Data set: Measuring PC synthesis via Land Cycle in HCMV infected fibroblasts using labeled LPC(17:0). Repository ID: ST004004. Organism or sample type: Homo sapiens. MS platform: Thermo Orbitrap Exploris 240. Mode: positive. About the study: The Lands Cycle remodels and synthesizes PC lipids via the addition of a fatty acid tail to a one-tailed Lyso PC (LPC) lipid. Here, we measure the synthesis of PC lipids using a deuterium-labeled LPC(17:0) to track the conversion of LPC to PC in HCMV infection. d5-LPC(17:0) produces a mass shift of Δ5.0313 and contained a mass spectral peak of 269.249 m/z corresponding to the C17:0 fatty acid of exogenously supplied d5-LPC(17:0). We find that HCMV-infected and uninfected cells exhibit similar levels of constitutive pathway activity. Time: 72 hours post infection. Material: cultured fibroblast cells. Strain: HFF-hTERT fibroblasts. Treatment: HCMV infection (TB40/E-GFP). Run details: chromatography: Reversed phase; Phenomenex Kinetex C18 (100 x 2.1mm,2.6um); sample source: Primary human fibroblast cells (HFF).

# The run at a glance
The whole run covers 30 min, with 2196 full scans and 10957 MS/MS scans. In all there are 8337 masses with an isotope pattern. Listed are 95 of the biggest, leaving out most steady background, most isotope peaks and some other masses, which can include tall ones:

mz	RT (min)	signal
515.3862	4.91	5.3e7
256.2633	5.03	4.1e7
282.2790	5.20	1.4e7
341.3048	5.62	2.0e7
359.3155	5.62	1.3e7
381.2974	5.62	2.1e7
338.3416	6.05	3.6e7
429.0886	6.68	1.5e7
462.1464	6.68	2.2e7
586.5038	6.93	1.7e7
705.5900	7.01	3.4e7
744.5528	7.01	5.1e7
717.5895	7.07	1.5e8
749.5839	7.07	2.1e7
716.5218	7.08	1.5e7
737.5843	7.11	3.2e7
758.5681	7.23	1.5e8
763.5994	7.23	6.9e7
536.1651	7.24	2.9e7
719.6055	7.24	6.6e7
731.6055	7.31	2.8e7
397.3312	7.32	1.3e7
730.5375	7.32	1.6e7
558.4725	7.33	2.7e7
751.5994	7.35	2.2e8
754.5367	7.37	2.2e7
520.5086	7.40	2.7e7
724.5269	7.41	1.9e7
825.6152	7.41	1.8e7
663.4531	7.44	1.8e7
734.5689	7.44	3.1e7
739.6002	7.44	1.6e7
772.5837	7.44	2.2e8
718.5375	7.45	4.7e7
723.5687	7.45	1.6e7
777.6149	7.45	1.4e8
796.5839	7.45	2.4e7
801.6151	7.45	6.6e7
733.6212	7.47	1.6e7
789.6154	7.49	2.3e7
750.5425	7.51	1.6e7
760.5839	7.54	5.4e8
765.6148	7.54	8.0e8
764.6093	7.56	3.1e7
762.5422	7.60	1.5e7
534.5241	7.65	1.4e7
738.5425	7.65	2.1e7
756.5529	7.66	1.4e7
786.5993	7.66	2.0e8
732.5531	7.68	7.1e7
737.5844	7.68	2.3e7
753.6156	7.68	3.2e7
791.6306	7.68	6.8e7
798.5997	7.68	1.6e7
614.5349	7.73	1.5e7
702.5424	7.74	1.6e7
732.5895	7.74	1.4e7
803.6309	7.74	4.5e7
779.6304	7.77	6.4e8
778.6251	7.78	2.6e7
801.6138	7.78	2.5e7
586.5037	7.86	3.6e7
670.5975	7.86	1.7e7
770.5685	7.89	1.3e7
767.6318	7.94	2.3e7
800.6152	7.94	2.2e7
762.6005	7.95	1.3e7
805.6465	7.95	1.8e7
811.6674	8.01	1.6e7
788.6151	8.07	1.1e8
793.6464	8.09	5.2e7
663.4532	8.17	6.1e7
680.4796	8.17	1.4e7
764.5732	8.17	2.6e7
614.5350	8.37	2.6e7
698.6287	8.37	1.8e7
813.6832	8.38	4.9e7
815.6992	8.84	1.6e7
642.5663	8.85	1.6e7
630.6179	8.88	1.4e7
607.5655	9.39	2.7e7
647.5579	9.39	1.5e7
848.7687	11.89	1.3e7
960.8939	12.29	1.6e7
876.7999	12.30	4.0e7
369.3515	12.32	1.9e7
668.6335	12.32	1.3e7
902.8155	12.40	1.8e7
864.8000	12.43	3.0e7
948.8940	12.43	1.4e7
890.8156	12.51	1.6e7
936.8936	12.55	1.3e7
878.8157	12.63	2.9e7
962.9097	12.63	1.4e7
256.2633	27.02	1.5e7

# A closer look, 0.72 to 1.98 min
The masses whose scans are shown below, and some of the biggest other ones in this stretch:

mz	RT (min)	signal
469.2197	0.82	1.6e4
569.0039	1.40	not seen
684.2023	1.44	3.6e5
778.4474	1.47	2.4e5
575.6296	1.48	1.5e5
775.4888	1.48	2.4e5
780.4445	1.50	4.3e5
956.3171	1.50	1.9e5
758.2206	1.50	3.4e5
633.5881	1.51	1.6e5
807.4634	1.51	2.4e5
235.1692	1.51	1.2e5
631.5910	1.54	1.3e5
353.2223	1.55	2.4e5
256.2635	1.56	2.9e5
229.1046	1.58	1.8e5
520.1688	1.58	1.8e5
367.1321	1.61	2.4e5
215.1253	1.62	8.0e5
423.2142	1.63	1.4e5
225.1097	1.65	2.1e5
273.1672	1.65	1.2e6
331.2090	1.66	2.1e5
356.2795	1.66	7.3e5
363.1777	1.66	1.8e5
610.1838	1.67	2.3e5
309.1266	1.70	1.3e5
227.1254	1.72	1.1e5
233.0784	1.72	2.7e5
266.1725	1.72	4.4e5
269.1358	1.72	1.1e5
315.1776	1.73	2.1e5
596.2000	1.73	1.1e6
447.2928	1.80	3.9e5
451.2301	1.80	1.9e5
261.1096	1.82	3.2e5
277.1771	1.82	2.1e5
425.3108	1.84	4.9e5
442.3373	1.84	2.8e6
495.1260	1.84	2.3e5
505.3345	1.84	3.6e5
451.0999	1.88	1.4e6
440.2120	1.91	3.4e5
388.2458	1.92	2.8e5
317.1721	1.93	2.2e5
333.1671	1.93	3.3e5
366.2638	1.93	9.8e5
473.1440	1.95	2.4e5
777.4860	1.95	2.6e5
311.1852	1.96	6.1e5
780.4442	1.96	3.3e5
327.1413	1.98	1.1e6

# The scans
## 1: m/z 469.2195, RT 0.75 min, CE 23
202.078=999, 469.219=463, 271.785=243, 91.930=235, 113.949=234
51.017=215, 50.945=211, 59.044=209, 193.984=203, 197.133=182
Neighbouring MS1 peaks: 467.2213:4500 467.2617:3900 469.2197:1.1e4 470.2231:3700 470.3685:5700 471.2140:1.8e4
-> Ranked ion formulas (unconfirmed): C20H38O10P+, score 0.08. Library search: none.

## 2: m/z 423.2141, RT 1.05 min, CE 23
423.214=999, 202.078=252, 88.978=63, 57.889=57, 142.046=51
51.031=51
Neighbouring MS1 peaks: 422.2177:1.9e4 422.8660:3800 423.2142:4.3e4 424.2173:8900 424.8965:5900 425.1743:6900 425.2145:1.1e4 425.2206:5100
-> Ranked ion formulas (unconfirmed): C19H36O8P+, score 0.14. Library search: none.

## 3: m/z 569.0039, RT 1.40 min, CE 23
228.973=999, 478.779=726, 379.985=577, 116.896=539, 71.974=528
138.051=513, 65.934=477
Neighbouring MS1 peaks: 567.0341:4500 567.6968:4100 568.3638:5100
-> Likely inorganic or metal-containing ion.

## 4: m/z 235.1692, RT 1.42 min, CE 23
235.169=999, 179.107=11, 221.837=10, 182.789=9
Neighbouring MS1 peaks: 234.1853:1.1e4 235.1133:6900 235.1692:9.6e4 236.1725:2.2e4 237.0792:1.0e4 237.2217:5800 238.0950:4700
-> Mass differences fit C4H8 to 179.107. Composition C15H23O2+; not identified further. A better scan would help confirm this.

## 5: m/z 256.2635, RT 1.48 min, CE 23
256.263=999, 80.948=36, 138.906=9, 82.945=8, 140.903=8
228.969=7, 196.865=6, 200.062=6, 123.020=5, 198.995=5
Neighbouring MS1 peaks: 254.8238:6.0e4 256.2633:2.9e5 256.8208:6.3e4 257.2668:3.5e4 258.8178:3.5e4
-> Tentative composition C16H34NO+. This ion alone may not settle the call.

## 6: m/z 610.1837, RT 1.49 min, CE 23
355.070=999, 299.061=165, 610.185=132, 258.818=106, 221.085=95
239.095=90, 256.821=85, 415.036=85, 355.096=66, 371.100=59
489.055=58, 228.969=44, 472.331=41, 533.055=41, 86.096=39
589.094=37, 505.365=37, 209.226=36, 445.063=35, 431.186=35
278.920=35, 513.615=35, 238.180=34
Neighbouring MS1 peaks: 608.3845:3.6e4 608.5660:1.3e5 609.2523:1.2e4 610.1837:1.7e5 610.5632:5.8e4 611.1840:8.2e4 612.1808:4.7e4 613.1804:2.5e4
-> Likely siloxane background ion.

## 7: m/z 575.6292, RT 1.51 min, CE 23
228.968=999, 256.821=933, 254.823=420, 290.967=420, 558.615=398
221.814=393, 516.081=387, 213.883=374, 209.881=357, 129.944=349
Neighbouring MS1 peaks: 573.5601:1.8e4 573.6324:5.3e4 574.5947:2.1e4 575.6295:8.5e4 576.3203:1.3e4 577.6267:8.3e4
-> Likely inorganic or metal-containing ion.

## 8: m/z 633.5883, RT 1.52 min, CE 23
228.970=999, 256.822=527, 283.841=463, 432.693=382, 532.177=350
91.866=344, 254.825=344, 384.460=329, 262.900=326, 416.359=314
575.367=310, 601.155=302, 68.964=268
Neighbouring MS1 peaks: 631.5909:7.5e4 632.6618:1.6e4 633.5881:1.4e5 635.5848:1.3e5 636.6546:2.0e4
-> Likely inorganic or metal-containing ion.

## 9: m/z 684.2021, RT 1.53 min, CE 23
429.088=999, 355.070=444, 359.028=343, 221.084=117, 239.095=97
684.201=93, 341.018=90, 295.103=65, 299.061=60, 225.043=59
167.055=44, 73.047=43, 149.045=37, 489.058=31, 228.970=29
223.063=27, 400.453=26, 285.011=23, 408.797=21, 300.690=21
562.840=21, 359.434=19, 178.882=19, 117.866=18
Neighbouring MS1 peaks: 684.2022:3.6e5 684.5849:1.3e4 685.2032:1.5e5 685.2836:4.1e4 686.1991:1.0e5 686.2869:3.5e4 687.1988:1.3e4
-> Likely siloxane background ion.

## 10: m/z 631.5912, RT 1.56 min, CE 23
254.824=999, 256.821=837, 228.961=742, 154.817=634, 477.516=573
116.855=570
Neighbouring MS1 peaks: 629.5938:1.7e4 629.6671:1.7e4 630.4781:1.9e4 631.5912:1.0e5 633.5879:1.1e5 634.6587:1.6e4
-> Likely inorganic or metal-containing ion.

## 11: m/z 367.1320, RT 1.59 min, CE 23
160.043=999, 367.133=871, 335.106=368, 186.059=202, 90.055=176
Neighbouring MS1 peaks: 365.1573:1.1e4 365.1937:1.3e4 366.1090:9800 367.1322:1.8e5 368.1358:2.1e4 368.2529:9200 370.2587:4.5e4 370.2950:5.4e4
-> Mass differences fit CH4O to 335.106. [M+H]+ of C17H22N2O5S; best candidate, uncertain: COC(=O)C(NC(=O)Cc1ccccc1)C1NC(C(=O)O)C(C)(C)S1. A better scan would help confirm this.
Structure candidates for C17H22N2O5S [M+H]+, most likely first: 0.70 COC(=O)C(NC(=O)Cc1ccccc1)C1NC(C(=O)O)C(C)(C)S1; 0.30 not listed

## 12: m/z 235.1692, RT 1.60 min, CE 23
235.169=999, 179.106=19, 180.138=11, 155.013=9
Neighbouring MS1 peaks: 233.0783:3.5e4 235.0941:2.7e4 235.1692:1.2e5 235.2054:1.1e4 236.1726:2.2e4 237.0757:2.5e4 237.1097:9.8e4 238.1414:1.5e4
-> Mass differences fit C4H8 to 179.106. Tentative composition C15H23O2+.

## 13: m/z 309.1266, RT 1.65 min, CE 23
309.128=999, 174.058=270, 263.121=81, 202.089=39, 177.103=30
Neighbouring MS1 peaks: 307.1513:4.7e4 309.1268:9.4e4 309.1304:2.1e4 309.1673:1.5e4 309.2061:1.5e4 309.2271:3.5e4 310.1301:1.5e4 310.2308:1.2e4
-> Mass differences fit CH2O2 to 263.121. Likely benzylpenilloic acid, CC1(C)SC(CNC(=O)Cc2ccccc2)NC1C(=O)O (C15H20N2O3S, [M+H]+). Likely class: Carboxylic acids and derivatives.
Structure candidates for C15H20N2O3S [M+H]+, most likely first: 0.77 benzylpenilloic acid, CC1(C)SC(CNC(=O)Cc2ccccc2)NC1C(=O)O; 0.23 not listed

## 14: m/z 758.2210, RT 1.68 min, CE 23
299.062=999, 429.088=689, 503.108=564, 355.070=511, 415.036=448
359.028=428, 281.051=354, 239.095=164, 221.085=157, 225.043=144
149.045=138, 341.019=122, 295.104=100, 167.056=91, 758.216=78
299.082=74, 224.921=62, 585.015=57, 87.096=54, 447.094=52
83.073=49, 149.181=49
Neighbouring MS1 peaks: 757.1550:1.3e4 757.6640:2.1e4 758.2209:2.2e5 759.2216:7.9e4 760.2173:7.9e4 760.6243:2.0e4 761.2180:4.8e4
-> Formula: undetermined. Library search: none.

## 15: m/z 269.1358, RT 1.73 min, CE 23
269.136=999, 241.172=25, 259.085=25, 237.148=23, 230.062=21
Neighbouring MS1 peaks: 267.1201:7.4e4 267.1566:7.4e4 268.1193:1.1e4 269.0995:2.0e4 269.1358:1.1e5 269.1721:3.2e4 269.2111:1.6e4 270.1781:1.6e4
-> Tentative composition C12H22NaO5+. This ion alone may not settle the call.

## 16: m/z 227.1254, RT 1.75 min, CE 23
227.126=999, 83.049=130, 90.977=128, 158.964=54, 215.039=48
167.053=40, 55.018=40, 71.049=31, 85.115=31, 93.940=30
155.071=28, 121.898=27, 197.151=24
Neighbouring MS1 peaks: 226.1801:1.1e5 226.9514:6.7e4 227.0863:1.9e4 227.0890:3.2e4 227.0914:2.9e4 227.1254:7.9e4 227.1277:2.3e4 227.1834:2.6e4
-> Formula: undetermined. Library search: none. The spectrum may be mixed.

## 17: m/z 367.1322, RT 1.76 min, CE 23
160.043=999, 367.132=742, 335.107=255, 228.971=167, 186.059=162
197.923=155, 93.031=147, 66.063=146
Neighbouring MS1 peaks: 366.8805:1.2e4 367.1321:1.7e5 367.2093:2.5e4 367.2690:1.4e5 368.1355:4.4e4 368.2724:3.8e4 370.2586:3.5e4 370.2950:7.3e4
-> [M+H]+ of C17H22N2O5S; best candidate, uncertain: COC(=O)C(NC(=O)Cc1ccccc1)C1NC(C(=O)O)C(C)(C)S1. A better scan would help confirm this. The spectrum may be mixed.
Structure candidates for C17H22N2O5S [M+H]+, most likely first: 0.70 COC(=O)C(NC(=O)Cc1ccccc1)C1NC(C(=O)O)C(C)(C)S1; 0.30 not listed

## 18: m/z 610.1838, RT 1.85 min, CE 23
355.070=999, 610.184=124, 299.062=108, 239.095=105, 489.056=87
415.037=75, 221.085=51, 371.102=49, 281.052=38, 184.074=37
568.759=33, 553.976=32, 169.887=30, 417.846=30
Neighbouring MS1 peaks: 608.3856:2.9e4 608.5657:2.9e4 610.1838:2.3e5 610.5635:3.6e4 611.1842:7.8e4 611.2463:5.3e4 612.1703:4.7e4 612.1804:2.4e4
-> Likely siloxane background ion.

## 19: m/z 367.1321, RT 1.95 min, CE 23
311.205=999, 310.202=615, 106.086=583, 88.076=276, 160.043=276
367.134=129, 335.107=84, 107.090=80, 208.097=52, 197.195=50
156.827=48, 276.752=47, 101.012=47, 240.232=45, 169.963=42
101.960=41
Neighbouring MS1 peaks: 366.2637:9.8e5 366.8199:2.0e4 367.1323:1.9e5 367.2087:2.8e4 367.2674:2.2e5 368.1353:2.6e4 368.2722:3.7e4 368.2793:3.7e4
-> Composition C17H23N2O5S+; not identified further. A better scan would help confirm this. The spectrum may be mixed.

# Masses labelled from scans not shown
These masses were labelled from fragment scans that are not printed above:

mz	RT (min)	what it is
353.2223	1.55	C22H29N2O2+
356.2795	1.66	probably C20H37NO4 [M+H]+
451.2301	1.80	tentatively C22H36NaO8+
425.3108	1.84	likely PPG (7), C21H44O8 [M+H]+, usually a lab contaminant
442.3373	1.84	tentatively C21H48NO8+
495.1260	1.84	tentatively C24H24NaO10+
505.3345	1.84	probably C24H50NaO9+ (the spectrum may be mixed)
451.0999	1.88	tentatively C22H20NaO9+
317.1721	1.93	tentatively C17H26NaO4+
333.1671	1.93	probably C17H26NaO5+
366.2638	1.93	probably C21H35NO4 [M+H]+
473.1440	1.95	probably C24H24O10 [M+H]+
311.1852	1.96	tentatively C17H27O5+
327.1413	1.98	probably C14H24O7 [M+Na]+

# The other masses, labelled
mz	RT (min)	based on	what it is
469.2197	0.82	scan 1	not assigned
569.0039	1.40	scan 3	probably an inorganic or metal-containing ion (not in the survey scan, so doubtful)
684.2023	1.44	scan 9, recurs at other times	probably a siloxane background ion (perhaps background, or a peak's tail)
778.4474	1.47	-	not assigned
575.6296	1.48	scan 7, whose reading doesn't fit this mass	not assigned
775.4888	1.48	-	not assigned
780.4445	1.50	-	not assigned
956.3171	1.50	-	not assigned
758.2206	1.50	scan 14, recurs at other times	not assigned (perhaps background, or a peak's tail)
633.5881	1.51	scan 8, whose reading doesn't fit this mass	not assigned
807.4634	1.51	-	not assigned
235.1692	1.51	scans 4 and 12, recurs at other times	probably C15H23O2+ (perhaps background, or a peak's tail)
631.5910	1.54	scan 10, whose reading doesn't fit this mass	not assigned
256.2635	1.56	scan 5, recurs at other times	tentatively C16H34NO+ (perhaps background, or a peak's tail)
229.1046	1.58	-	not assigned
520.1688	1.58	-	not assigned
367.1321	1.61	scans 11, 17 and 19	tentatively COC(=O)C(NC(=O)Cc1ccccc1)C1NC(C(=O)O)C(C)(C)S1, C17H22N2O5S [M+H]+
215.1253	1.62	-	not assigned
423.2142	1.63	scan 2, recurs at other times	not assigned (perhaps background, or a peak's tail)
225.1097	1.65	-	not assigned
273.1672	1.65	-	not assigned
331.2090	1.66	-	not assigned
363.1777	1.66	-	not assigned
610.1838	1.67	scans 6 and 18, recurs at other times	probably a siloxane background ion (perhaps background, or a peak's tail)
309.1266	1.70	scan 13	likely benzylpenilloic acid, C15H20N2O3S [M+H]+
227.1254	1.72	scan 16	not assigned
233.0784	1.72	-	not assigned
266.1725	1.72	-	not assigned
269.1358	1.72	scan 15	tentatively C12H22NaO5+
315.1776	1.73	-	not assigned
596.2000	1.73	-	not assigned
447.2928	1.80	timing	probably [M+Na]+ of the molecule that gives 425.3108 (likely PPG (7)), usually a lab contaminant
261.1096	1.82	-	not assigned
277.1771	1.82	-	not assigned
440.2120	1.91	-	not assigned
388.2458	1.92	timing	probably [M+Na]+ of the molecule that gives 366.2638 (C21H35NO4)
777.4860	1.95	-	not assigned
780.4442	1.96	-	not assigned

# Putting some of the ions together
- At 1.84 min, 2 masses probably come from one molecule, likely PPG (7) (C21H44O8), usually a lab contaminant: 425.3108 [M+H]+ and 447.2928 [M+Na]+.
- At 1.93 min, 2 masses probably come from one molecule, C21H35NO4: 366.2638 [M+H]+ and 388.2458 [M+Na]+.